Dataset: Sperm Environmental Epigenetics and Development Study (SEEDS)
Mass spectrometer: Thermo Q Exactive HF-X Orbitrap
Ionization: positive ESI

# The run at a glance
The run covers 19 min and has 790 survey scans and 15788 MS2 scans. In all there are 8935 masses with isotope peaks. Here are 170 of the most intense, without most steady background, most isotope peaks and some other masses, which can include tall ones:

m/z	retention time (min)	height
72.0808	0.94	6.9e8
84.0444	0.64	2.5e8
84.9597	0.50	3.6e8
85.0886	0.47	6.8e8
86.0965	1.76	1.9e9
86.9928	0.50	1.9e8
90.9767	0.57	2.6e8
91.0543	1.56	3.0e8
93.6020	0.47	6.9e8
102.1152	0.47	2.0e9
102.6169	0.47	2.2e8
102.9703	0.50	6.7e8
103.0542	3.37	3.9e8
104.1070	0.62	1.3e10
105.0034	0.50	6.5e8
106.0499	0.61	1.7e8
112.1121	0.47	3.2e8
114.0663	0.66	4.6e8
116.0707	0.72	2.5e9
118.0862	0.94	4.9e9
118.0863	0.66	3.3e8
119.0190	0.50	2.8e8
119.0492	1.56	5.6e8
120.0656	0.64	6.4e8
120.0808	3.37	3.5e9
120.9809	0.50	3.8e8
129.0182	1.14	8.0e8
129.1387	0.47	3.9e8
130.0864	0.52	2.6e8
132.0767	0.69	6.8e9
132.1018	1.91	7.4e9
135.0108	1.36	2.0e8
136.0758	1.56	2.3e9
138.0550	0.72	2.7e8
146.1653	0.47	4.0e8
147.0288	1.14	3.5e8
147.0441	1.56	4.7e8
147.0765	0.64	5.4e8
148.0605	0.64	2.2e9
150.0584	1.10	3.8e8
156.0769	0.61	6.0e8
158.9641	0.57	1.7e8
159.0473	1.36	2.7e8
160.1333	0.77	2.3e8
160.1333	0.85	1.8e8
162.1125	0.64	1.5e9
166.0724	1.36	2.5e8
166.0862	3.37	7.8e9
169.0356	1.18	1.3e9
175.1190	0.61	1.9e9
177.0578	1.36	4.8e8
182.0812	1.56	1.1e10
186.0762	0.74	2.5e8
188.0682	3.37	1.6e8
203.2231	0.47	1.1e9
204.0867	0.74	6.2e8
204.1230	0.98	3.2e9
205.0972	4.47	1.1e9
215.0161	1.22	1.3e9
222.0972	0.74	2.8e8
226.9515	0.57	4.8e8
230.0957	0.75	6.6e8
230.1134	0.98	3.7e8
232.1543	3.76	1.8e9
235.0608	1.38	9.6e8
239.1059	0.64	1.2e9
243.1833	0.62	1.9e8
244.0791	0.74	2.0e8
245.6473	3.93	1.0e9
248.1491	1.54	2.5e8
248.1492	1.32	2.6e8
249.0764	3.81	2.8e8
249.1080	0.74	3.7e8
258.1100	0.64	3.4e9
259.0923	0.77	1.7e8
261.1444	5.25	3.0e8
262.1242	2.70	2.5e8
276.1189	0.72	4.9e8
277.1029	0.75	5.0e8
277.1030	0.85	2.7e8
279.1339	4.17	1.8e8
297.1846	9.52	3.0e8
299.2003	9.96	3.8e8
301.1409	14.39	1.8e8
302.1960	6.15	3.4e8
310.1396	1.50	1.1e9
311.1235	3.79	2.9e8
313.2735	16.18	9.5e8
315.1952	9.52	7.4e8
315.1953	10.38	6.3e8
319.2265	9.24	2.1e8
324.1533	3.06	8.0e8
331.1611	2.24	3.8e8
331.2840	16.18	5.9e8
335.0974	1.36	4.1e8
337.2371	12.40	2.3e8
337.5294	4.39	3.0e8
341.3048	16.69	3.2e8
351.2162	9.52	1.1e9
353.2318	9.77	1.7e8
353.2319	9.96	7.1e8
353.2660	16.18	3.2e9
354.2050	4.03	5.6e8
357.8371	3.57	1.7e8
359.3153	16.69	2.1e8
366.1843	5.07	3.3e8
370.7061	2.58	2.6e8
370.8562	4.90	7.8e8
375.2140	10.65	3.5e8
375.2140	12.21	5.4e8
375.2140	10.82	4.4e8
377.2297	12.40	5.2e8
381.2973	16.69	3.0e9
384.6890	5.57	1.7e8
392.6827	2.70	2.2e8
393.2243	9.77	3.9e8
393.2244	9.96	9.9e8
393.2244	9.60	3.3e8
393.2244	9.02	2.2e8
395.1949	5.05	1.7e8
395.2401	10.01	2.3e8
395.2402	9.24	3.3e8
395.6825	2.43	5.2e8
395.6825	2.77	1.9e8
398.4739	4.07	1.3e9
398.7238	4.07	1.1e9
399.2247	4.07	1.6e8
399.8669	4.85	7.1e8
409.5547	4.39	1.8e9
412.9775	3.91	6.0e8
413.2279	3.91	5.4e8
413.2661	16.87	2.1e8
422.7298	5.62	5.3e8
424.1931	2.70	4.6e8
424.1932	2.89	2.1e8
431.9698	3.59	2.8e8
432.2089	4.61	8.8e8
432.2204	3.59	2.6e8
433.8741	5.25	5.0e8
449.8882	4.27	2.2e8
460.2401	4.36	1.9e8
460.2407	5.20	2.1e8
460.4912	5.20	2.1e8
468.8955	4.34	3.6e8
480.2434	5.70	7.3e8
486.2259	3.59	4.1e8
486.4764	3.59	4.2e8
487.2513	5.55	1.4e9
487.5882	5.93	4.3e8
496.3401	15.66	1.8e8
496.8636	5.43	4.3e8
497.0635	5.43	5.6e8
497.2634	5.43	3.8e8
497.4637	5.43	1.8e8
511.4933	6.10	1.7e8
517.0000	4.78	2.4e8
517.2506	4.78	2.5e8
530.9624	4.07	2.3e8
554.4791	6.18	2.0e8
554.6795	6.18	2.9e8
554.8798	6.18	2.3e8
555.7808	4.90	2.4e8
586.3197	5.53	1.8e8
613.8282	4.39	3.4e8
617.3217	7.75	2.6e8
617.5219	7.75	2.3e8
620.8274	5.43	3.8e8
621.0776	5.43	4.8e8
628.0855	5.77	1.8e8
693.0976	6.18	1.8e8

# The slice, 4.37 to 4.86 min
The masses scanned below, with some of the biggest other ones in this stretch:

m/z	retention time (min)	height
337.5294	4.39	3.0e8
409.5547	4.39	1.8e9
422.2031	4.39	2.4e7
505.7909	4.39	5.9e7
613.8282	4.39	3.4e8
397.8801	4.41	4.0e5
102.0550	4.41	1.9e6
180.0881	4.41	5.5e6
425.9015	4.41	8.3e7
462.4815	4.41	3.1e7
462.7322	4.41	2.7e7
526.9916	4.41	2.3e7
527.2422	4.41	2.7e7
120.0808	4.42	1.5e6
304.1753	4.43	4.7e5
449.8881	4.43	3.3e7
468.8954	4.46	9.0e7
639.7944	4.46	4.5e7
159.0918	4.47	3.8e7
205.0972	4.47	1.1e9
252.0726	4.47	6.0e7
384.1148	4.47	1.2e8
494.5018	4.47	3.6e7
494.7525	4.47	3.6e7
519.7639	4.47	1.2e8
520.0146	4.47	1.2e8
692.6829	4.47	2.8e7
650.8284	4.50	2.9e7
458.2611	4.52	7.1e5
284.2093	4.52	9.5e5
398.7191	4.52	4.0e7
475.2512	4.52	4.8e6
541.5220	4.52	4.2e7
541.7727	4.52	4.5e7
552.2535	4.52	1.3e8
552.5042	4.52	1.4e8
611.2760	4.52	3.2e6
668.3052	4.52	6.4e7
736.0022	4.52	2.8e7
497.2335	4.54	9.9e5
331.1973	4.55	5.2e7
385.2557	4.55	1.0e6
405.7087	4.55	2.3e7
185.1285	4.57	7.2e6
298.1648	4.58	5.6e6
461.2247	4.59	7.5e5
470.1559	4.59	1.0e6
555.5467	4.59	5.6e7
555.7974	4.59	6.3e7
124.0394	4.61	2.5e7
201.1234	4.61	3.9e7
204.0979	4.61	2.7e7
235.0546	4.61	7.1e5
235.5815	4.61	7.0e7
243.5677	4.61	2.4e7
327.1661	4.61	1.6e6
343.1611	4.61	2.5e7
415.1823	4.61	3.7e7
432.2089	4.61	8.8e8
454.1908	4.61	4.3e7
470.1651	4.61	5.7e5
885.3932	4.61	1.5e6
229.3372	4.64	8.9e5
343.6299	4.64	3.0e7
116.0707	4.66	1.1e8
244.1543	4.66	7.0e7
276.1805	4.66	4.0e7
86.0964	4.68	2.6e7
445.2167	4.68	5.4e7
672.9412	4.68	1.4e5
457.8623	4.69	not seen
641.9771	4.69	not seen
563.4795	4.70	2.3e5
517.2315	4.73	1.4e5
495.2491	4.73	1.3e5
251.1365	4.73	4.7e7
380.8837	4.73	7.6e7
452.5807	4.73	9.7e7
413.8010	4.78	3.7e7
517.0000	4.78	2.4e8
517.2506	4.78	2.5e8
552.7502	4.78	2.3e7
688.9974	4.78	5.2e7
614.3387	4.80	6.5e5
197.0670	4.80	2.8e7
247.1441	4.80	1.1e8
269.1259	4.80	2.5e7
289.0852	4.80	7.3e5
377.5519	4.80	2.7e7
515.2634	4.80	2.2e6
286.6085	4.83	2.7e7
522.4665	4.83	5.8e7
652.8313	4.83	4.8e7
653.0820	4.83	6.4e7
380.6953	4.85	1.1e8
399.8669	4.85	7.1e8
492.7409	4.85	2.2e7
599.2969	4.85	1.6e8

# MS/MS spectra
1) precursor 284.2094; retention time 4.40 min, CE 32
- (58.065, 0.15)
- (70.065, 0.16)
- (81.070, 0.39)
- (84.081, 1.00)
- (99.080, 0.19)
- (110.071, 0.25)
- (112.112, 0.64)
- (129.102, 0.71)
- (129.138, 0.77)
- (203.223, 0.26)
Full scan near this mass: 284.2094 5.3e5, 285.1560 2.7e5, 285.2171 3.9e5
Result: Low-mass fragments fit 129.138 C7H17N2+, 129.102 C6H13N2O+, 112.112 C7H14N+, 84.081 C5H10N+, 81.070 C6H9+, 70.065 C4H8N+, 58.065 C3H8N+.

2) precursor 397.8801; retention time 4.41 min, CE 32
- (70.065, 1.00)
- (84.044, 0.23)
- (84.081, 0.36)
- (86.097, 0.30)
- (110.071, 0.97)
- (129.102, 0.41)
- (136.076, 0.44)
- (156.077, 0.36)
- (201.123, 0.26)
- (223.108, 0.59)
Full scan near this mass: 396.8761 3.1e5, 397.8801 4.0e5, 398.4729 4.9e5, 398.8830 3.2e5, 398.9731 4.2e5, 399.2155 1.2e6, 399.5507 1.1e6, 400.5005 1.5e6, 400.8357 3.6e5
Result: Low-mass fragments fit 156.077 C6H10N3O2+, 136.076 C8H10NO+, 110.071 C5H8N3+, 86.097 C5H12N+, 84.081 C5H10N+, 84.044 C4H6NO+, 70.065 C4H8N+. The spectrum may be mixed.

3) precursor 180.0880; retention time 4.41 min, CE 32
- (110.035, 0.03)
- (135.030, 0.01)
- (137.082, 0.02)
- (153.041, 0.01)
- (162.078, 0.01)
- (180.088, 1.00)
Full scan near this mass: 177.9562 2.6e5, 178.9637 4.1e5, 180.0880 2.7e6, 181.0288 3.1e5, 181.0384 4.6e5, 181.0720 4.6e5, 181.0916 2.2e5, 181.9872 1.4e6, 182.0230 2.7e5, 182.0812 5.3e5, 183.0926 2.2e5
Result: The ion is C7H10N5O+.
Assigned peaks:
110.035 C4H4N3O+ loss of C3H6N2
135.030 C5H3N4O+ loss of C2H7N
137.082 C6H9N4+ loss of HNCO
162.078 C7H8N5+ loss of H2O
180.088 C7H10N5O+ (precursor)

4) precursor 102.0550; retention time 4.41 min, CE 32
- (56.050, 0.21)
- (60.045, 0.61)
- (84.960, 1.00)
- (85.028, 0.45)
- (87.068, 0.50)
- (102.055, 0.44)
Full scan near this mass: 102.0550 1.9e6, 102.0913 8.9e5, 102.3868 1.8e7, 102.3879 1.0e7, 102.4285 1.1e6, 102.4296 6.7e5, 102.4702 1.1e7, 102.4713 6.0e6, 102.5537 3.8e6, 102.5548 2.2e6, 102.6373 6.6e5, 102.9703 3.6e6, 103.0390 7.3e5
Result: The ion is C4H8NO2+. May be an in-source fragment. The spectrum may be mixed.

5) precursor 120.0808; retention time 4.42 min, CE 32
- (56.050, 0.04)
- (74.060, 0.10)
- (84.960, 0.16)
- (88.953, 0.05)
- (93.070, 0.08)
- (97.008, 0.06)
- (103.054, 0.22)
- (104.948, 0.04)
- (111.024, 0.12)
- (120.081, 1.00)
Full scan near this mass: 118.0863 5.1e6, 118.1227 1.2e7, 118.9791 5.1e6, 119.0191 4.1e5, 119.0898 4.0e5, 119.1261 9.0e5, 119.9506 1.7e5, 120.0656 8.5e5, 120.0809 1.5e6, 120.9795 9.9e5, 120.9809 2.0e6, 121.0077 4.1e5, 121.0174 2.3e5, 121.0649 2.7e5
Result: The ion is C8H10N+. A better scan would help confirm this.

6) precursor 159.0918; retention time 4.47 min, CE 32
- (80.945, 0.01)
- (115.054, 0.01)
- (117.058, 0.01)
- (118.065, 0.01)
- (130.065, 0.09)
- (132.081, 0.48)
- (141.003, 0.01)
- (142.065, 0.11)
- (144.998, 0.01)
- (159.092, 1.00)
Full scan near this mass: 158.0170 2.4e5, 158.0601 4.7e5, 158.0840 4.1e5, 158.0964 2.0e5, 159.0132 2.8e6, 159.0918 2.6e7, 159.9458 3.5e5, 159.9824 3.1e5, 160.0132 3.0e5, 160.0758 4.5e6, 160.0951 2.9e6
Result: Ion C10H11N2+, likely [M+H]+ of C10H10N2; structure open.
Assigned peaks:
130.065 C9H8N+ loss of CH3N
132.081 C9H10N+ loss of HCN
142.065 C10H8N+ loss of NH3
159.092 C10H11N2+ (precursor)
Chance of each structure for C10H10N2 [M+H]+:
1,2,3,4-tetrahydropyrrolo[2,3-b]indole, c1ccc2c3c([nH]c2c1)NCC3, p=15%
none of these, p=85%

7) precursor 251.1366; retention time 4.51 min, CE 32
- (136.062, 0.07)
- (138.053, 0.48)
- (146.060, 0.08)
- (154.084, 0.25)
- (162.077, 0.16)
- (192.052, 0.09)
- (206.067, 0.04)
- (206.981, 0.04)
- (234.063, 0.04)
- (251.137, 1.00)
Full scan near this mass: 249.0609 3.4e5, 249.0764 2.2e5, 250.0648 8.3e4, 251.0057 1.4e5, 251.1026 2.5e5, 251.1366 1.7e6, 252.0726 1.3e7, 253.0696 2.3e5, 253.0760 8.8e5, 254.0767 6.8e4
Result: Ion C11H20N2NaO3+, likely [M+Na]+ of C11H20N2O3; structure open. A better scan would help confirm this.
Assigned peaks:
138.053 C5H9NNaO2+
146.060 C9H8NO+
154.084 C6H13NNaO2+ loss of C5H7NO
251.137 C11H20N2NaO3+ (precursor)
Chance of each structure for C11H20N2O3 [M+Na]+:
Leucylproline, CC(C)CC(N)C(=O)N1CCCC1C(=O)O, p=9%
H-Ile-Pro-OH, CCC(C)C(N)C(=O)N1CCCC1C(=O)O, p=8%
Pro-ile, CCC(C)C(NC(=O)C1CCCN1)C(=O)O, p=6%
none of these, p=77%

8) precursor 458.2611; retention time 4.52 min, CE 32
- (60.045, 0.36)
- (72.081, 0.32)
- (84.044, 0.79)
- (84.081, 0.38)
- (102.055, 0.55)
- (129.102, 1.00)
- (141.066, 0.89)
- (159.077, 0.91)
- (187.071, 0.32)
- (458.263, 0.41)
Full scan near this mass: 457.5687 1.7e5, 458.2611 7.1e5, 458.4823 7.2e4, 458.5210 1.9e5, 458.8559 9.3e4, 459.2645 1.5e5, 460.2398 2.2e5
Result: Best ion formula, uncertain: C20H36N5O7+.
Assigned peaks:
60.045 C2H6NO+
72.081 C4H10N+
84.044 C4H6NO+
84.081 C5H10N+
102.055 C4H8NO2+
129.102 C6H13N2O+
141.066 C6H9N2O2+
159.077 C6H11N2O3+
187.071 C7H11N2O4+
458.263 C20H36N5O7+ (precursor)

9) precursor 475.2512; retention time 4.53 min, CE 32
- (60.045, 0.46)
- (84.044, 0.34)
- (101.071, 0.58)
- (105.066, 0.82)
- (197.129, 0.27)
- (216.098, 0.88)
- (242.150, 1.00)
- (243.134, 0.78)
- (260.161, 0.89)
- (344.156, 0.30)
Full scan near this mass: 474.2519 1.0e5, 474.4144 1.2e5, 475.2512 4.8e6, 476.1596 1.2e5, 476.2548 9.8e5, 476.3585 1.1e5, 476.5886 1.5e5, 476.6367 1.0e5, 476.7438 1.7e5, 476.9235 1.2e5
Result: Ion C19H35N6O8+, likely [M+H]+ of C19H34N6O8; structure open.
Assigned peaks:
60.045 C2H6NO+
84.044 C4H6NO+
101.071 C4H9N2O+
105.066 C3H9N2O2+
197.129 C10H17N2O2+
216.098 C8H14N3O4+
242.150 C11H20N3O3+
243.134 C11H19N2O4+
260.161 C11H22N3O4+
344.156 C13H22N5O6+
Chance of each structure for C19H34N6O8 [M+H]+:
CC(C)CC(NC(=O)C(CCC(N)=O)NC(=O)C(CCC(N)=O)NC(=O)C(N)CO)C(=O)O (in silico), p=13%
none of these, p=87%

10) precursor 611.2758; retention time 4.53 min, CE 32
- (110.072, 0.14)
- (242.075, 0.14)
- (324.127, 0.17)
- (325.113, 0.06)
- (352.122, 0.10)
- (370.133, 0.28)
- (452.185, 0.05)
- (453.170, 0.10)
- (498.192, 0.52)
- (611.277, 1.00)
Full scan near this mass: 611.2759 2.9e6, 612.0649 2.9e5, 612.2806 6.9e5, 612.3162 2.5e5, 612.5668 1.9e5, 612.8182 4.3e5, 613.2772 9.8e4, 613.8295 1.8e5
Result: Ion C23H40N8NaO10+, likely [M+Na]+ of C23H40N8O10; structure open.
Assigned peaks:
110.072 C5H8N3+
242.075 C7H13N3NaO5+
498.192 C17H29N7NaO9+
611.277 C23H40N8NaO10+ (precursor)

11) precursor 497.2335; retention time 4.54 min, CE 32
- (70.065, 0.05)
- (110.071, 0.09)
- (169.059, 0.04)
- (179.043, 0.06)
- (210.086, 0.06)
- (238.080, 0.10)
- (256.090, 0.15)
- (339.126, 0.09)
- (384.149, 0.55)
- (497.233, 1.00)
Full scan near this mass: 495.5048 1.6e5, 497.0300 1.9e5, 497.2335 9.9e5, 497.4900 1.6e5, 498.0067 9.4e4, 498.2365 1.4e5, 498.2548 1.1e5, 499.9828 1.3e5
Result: Ion C19H34N6NaO8+, likely [M+Na]+ of C19H34N6O8; structure open.
Assigned peaks:
70.065 C4H8N+
110.071 C5H8N3+
169.059 C5H10N2NaO3+
179.043 C6H8N2NaO3+
238.080 C8H13N3NaO4+
339.126 C9H19N6O8+
384.149 C13H23N5NaO7+
497.233 C19H34N6NaO8+ (precursor)

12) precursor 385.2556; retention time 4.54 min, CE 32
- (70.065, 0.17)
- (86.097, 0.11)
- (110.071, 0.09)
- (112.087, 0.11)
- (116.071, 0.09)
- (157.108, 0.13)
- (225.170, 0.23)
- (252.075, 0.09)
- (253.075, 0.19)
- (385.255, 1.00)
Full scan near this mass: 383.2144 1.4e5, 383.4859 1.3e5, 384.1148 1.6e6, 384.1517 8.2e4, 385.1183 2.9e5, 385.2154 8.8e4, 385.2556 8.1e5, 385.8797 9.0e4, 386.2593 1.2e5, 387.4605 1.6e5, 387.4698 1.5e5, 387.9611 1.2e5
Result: Ion C17H33N6O4+, likely [M+H]+ of C17H32N6O4; structure open.
Assigned peaks:
70.065 C4H8N+
86.097 C5H12N+
110.071 C5H8N3+
112.087 C5H10N3+
116.071 C5H10NO2+
157.108 C6H13N4O+
225.170 C11H21N4O+
385.255 C17H33N6O4+ (precursor)
Chance of each structure for C17H32N6O4 [M+H]+:
Arg-Ile-Pro, CCC(C)C(NC(=O)C(N)CCCN=C(N)N)C(=O)N1CCCC1C(=O)O, p=11%
none of these, p=89%

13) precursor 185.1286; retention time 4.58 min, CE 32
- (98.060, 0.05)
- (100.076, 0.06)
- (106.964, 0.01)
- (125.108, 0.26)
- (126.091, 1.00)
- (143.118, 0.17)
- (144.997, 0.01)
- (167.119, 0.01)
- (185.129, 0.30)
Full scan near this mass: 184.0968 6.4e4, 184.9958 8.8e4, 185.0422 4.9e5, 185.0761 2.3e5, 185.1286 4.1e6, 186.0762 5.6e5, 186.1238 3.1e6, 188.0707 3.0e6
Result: The ion is C9H17N2O2+. Likely class: Pyrrolidines.
Assigned peaks:
98.060 C5H8NO+ loss of C4H9NO
100.076 C5H10NO+ loss of C4H7NO
125.108 C7H13N2+ loss of C2H4O2
126.091 C7H12NO+ loss of C2H5NO
143.118 C7H15N2O+ loss of C2H2O
185.129 C9H17N2O2+ (precursor)

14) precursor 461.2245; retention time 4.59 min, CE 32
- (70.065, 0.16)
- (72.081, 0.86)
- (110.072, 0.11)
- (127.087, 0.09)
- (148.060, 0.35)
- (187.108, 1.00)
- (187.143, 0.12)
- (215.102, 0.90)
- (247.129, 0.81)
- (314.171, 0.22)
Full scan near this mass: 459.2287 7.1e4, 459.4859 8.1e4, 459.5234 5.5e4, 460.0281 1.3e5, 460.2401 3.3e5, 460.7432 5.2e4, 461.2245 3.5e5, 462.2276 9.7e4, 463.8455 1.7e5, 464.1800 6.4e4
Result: Ion C19H33N4O9+, likely [M+H]+ of C19H32N4O9; structure open.
Assigned peaks:
70.065 C4H8N+
72.081 C4H10N+
110.072 C5H8N3+
127.087 C6H11N2O+
148.060 C5H10NO4+
187.108 C8H15N2O3+
187.143 C9H19N2O2+
215.102 C9H15N2O4+
247.129 C10H19N2O5+
314.171 C14H24N3O5+

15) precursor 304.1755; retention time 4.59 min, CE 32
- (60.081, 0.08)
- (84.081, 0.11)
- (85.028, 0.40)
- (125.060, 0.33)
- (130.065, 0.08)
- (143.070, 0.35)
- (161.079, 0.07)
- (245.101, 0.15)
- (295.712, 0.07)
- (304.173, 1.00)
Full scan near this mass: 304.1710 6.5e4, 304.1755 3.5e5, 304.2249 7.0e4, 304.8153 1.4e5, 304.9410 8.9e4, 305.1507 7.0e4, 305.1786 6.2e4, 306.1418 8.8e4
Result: acylcarnitine; CAR 7:1;O2; C14H25NO6; [M+H]+. Only the carbons, unsaturation and extra oxygens of the chain are known.
Assigned peaks:
60.081 C3H10N+
84.081 C5H10N+
85.028 C4H5O2+
125.060 C7H9O2+
130.065 C9H8N+
143.070 C7H11O3+
304.173 C14H26NO6+ (precursor)

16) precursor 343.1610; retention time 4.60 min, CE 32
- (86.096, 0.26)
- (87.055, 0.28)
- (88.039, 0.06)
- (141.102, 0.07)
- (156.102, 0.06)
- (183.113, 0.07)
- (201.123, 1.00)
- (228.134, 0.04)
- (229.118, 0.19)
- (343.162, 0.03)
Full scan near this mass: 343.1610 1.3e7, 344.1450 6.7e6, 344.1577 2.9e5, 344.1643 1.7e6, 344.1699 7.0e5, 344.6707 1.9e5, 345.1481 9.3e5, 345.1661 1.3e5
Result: Best ion formula, uncertain: C14H23N4O6+.
Assigned peaks:
86.096 C5H12N+
87.055 C3H7N2O+
88.039 C3H6NO2+
141.102 C7H13N2O+
156.102 C8H14NO2+
183.113 C9H15N2O2+
201.123 C9H17N2O3+
228.134 C10H18N3O3+
229.118 C10H17N2O4+
343.162 C14H23N4O6+ (precursor)

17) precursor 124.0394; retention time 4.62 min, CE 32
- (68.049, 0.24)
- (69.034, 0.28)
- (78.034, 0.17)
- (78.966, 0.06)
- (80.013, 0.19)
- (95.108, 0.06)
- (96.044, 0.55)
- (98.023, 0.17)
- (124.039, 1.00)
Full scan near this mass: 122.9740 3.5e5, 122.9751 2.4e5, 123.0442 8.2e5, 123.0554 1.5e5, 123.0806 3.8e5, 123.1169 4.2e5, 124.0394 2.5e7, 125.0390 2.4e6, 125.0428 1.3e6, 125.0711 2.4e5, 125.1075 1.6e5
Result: The ion is C6H6NO2+. May be an in-source fragment.
Assigned peaks:
68.049 C4H6N+ loss of C2O2
69.034 C4H5O+ loss of C2HNO
78.034 C5H4N+ loss of CH2O2
80.013 C4H2NO+ loss of C2H4O
96.044 C5H6NO+ loss of CO
98.023 C4H4NO2+ loss of C2H2
124.039 C6H6NO2+ (precursor)

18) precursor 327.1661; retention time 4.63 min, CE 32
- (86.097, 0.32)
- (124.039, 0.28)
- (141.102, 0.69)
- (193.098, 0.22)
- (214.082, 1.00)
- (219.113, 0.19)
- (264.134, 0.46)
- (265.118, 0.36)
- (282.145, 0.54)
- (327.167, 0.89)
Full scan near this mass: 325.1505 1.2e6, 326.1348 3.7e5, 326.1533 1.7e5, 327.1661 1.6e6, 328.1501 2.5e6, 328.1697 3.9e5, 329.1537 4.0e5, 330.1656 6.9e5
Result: The ion is C14H23N4O5+.
Assigned peaks:
86.097 C5H12N+
124.039 C6H6NO2+
141.102 C7H13N2O+
193.098 C10H13N2O2+
214.082 C8H12N3O4+
219.113 C12H15N2O2+
264.134 C13H18N3O3+ loss of CH5NO2
265.118 C13H17N2O4+ loss of CH6N2O
282.145 C13H20N3O4+ loss of CH3NO
327.167 C14H23N4O5+ (precursor)

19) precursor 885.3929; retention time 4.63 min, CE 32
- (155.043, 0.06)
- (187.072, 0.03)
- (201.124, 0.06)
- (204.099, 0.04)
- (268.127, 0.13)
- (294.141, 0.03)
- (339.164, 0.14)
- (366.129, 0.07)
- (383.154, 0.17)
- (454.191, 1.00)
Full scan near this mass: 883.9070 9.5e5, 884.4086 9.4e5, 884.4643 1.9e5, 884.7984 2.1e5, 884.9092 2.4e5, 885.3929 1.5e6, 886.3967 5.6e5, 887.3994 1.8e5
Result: Ion C34H58N10NaO16+, likely [2M+Na]+ of C17H29N5O8; structure open. Another ion of the same compound would help confirm this.
Assigned peaks:
201.124 C9H17N2O3+

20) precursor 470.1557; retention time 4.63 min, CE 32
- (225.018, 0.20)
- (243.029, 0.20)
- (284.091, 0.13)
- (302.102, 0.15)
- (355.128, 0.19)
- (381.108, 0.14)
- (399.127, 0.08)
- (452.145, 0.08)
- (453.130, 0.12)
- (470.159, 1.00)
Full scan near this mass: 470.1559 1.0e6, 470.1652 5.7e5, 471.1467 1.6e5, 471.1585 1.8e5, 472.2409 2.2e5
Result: C23H24N3O8+ fits the precursor's mass; [M+H]+ of C23H23N3O8. Structure not assigned.
Assigned peaks:
243.029 C13H7O5+
284.091 C16H14NO4+
302.102 C16H16NO5+
355.128 C19H19N2O5+
381.108 C20H17N2O6+ loss of C3H7NO2
452.145 C23H22N3O7+ loss of H2O
453.130 C23H21N2O8+ loss of NH3
470.159 C23H24N3O8+ (precursor)

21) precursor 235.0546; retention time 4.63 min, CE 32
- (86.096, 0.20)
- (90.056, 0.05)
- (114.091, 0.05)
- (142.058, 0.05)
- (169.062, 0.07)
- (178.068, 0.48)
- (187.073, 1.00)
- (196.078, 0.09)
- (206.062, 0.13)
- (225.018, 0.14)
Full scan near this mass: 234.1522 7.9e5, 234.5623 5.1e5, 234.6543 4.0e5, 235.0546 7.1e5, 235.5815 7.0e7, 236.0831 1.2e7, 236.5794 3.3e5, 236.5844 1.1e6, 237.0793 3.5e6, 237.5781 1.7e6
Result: Not annotated. The spectrum may be mixed.

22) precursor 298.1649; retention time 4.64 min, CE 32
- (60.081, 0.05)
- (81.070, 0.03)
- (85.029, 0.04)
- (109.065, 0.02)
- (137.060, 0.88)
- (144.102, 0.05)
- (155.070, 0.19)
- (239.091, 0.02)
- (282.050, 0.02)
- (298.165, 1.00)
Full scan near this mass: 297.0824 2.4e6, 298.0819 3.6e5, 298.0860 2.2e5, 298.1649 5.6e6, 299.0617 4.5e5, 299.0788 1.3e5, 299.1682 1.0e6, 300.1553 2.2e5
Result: The ion is C15H24NO5+.
Assigned peaks:
60.081 C3H10N+
85.029 C4H5O2+
137.060 C8H9O2+
144.102 C7H14NO2+
155.070 C8H11O3+
298.165 C15H24NO5+ (precursor)

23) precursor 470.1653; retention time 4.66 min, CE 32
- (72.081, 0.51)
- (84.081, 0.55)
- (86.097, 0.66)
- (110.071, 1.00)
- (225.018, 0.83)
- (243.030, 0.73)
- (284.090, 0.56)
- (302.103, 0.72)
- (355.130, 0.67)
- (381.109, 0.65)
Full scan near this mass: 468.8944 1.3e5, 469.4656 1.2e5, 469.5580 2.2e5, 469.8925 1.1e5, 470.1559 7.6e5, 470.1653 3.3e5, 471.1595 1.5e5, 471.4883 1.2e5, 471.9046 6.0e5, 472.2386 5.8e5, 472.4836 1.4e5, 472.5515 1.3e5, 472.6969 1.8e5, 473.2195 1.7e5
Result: Elutes with scan 19, and together they fit one molecule, C17H29N5O8, as [2M+Na]+ there and [M+K]+ here. So this ion is probably C17H29KN5O8+.
Assigned peaks:
72.081 C4H10N+
84.081 C5H10N+
86.097 C5H12N+
110.071 C5H8N3+
284.090 C11H19KNO5+

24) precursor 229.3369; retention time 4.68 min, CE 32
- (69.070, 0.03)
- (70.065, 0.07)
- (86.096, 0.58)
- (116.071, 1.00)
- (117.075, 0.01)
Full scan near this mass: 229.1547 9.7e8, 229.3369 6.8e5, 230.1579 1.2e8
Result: No confident match or formula. The spectrum may be mixed.

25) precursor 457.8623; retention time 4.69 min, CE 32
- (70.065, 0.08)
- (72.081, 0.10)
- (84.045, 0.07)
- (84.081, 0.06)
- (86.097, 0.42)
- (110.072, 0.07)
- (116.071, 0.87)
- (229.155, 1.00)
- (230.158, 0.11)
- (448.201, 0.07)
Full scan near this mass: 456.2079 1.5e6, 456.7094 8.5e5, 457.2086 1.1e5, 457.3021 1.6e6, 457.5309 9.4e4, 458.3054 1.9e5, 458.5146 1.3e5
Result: Low-mass fragments fit 116.071 C5H10NO2+, 110.072 C5H8N3+, 86.097 C5H12N+, 84.081 C5H10N+, 84.045 C4H6NO+, 72.081 C4H10N+, 70.065 C4H8N+.

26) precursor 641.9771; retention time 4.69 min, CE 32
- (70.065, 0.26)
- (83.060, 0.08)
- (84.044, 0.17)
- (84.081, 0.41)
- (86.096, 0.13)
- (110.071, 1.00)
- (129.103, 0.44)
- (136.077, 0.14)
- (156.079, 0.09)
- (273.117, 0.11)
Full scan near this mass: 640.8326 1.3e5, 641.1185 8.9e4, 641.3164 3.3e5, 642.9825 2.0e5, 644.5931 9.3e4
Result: Low-mass fragments fit 129.103 C6H13N2O+, 110.071 C5H8N3+, 86.096 C5H12N+, 84.081 C5H10N+, 84.044 C4H6NO+, 83.060 C4H7N2+, 70.065 C4H8N+.

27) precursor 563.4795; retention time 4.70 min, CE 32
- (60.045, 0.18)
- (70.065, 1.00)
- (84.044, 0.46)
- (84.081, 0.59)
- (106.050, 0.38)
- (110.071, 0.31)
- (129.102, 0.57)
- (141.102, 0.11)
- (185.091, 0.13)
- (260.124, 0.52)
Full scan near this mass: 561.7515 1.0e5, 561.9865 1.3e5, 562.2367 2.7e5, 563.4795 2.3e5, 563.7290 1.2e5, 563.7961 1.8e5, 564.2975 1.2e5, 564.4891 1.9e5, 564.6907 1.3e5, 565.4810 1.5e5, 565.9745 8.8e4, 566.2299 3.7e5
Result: Low-mass fragments fit 141.102 C7H13N2O+, 129.102 C6H13N2O+, 110.071 C5H8N3+, 106.050 C3H8NO3+, 84.081 C5H10N+, 84.044 C4H6NO+, 70.065 C4H8N+, 60.045 C2H6NO+. Candidate ion formulas, none certain: C34H63N2O4+, score 0.10. The spectrum may be mixed.

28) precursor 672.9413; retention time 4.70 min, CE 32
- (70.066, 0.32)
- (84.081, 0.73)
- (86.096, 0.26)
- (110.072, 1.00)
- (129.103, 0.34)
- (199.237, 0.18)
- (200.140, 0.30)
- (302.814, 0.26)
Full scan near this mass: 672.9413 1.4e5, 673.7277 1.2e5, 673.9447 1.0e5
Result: Low-mass fragments fit 129.103 C6H13N2O+, 110.072 C5H8N3+, 86.096 C5H12N+, 84.081 C5H10N+, 70.066 C4H8N+.

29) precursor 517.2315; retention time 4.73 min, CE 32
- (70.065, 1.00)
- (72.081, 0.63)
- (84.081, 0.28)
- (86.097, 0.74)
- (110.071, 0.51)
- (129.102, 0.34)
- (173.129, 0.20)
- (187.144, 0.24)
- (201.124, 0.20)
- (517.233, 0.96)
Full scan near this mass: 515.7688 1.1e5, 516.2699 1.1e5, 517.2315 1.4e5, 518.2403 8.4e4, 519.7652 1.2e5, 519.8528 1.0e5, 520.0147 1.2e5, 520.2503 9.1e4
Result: Low-mass fragments fit 173.129 C8H17N2O2+, 129.102 C6H13N2O+, 110.071 C5H8N3+, 86.097 C5H12N+, 84.081 C5H10N+, 72.081 C4H10N+, 70.065 C4H8N+.

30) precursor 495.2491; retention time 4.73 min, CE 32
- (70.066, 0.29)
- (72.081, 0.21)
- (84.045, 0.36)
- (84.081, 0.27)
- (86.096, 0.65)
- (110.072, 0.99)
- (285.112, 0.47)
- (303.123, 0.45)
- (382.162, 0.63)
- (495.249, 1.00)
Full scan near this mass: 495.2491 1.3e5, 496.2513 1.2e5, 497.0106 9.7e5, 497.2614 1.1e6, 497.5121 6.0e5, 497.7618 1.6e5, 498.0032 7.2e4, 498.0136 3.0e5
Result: Low-mass fragments fit 110.072 C5H8N3+, 86.096 C5H12N+, 84.081 C5H10N+, 84.045 C4H6NO+, 72.081 C4H10N+, 70.066 C4H8N+.

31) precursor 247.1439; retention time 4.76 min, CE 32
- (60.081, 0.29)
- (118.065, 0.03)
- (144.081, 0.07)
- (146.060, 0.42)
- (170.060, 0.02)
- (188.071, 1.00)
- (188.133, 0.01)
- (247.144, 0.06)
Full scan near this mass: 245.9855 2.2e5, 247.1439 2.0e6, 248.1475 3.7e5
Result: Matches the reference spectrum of Hypaphorine. Formula C14H18N2O2, ion [M+H]+, structure C[N+](C)(C)C(Cc1c[nH]c2ccccc12)C(=O)[O-].
Assigned peaks:
60.081 C3H10N+ protonated trimethylamine
118.065 C8H8N+ (piece *c1c[nH]c2ccccc12)
144.081 C10H10N+
146.060 C9H8NO+
170.060 C11H8NO+
188.071 C11H10NO2+ loss of C3H9N
247.144 C14H19N2O2+ (precursor)

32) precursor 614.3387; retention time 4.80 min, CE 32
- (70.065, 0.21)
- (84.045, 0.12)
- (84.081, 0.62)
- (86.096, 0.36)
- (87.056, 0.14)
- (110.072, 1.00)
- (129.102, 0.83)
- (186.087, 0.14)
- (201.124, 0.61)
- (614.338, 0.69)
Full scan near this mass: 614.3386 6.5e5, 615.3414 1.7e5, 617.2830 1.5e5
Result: Low-mass fragments fit 129.102 C6H13N2O+, 110.072 C5H8N3+, 87.056 C3H7N2O+, 86.096 C5H12N+, 84.081 C5H10N+, 84.045 C4H6NO+, 70.065 C4H8N+. Candidate ion formulas, none certain: C28H48N5O10+, score 0.08.

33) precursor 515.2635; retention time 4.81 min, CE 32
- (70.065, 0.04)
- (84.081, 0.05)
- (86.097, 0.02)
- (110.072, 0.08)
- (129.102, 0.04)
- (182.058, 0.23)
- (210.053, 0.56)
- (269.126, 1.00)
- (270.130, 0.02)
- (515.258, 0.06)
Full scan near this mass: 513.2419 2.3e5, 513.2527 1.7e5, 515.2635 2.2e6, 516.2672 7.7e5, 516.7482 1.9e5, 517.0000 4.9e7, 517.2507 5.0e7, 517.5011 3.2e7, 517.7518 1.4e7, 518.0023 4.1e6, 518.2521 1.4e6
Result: Comes out with scan 31, and together they fit one molecule, C14H18N2O2, as [M+H]+ there and [2M+Na]+ here. So this ion is probably C28H36N4NaO4+.
Assigned peaks:
84.081 C5H10N+
110.072 C5H8N3+
182.058 C10H9NNaO+
210.053 C11H9NNaO2+
269.126 C14H18N2NaO2+
515.258 C28H36N4NaO4+ (precursor)

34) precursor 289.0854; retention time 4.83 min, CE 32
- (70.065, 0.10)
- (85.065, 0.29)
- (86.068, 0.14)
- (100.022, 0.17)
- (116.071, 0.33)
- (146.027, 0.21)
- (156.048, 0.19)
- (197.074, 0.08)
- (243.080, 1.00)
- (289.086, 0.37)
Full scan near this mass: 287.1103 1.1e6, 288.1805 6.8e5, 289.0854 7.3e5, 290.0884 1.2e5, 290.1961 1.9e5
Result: Ion C11H17N2O5S+, likely [M+H]+ of C11H16N2O5S; structure open.
Assigned peaks:
70.065 C4H8N+
85.065 C5H9O+
100.022 C4H6NS+
116.071 C5H10NO2+
146.027 C5H8NO2S+
156.048 C7H10NOS+
197.074 C9H13N2OS+ loss of C2H4O4
243.080 C10H15N2O3S+ loss of CH2O2
289.086 C11H17N2O5S+ (precursor)
Chance of each structure for C11H16N2O5S [M+H]+:
CC1(C(=O)O)NC(C(=O)N2CCCC2C(=O)O)CS1 (in silico), p=6%
O=C(O)C1CSCC(C(=O)N2CCCC2C(=O)O)N1 (in silico), p=5%
none of these, p=89%

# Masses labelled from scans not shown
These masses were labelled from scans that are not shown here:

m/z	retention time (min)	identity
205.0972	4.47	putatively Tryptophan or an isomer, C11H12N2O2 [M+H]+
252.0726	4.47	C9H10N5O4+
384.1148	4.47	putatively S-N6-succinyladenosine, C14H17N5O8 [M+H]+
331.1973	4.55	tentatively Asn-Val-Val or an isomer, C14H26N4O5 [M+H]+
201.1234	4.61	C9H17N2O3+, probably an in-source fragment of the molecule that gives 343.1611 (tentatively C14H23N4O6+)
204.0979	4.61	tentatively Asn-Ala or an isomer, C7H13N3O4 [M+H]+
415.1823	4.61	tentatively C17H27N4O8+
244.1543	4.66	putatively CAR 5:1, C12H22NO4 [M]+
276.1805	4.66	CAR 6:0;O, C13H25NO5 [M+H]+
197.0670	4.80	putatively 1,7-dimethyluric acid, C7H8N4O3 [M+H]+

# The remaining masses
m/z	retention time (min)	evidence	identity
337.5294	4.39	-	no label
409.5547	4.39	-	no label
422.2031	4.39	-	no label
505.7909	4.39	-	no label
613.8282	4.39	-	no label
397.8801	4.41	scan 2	no label
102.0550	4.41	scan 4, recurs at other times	probably C4H8NO2+ (the spectrum may be mixed) (perhaps background, or a peak's tail)
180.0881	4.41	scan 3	C7H10N5O+
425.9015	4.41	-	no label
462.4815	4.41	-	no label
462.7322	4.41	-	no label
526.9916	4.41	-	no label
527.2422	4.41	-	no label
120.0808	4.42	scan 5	probably C8H10N+
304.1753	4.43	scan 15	CAR 7:1;O2, C14H25NO6 [M+H]+
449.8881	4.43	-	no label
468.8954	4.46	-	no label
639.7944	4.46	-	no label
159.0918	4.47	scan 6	probably C10H10N2 [M+H]+
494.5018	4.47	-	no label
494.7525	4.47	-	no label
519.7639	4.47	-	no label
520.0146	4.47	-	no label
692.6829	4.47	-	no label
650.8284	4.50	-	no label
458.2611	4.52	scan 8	tentatively C20H36N5O7+
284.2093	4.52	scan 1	no label
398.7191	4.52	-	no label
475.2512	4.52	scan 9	probably C19H34N6O8 [M+H]+
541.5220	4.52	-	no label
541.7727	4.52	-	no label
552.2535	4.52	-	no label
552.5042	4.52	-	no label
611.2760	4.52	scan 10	probably C23H40N8O10 [M+Na]+
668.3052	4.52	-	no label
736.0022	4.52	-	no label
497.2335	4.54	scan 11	probably C19H34N6O8 [M+Na]+
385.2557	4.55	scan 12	probably C17H32N6O4 [M+H]+
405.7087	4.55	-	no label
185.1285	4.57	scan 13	C9H17N2O2+
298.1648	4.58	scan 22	C15H24NO5+
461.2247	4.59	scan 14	probably C19H32N4O9 [M+H]+
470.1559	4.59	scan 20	probably C23H23N3O8 [M+H]+
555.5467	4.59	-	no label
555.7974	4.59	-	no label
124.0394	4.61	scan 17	C6H6NO2+
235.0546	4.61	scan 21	no label
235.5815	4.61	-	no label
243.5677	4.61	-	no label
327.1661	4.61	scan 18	C14H23N4O5+
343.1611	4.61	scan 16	tentatively C14H23N4O6+
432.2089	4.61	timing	probably [M+H]+ of the molecule that gives 470.1651 (C17H29N5O8)
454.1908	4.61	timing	probably [M+Na]+ of the molecule that gives 470.1651 (C17H29N5O8)
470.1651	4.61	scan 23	probably C17H29N5O8 [M+K]+ (the spectrum may be mixed)
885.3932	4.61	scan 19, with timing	probably [2M+Na]+ of the molecule that gives 470.1651 (C17H29N5O8)
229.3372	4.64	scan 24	no label
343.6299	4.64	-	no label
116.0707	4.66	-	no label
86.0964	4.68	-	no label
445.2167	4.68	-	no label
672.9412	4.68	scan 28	no label
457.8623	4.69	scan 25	no label
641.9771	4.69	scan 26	no label
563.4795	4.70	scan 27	no label
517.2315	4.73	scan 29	no label
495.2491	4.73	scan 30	no label
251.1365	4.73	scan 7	probably C11H20N2O3 [M+Na]+
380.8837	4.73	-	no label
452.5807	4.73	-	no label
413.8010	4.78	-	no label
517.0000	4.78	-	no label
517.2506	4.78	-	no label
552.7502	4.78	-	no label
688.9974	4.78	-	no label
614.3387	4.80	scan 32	no label
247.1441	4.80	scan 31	putatively Hypaphorine, C14H18N2O2 [M+H]+
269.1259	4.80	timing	probably [M+Na]+ of the molecule that gives 247.1441 (putatively Hypaphorine)
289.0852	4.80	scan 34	probably C11H16N2O5S [M+H]+
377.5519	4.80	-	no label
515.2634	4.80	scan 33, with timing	probably [2M+Na]+ of the molecule that gives 247.1441 (putatively Hypaphorine)
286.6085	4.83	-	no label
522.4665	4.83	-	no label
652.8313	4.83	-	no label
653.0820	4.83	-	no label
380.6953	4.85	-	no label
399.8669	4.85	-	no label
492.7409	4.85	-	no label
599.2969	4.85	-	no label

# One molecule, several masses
- At 4.61 min, 4 masses probably come from one molecule, C17H29N5O8: 470.1651 [M+K]+, 432.2089 [M+H]+, 454.1908 [M+Na]+ and 885.3932 [2M+Na]+.
- At 4.80 min, 3 masses probably come from one molecule, putatively Hypaphorine (C14H18N2O2): 247.1441 [M+H]+, 269.1259 [M+Na]+ and 515.2634 [2M+Na]+.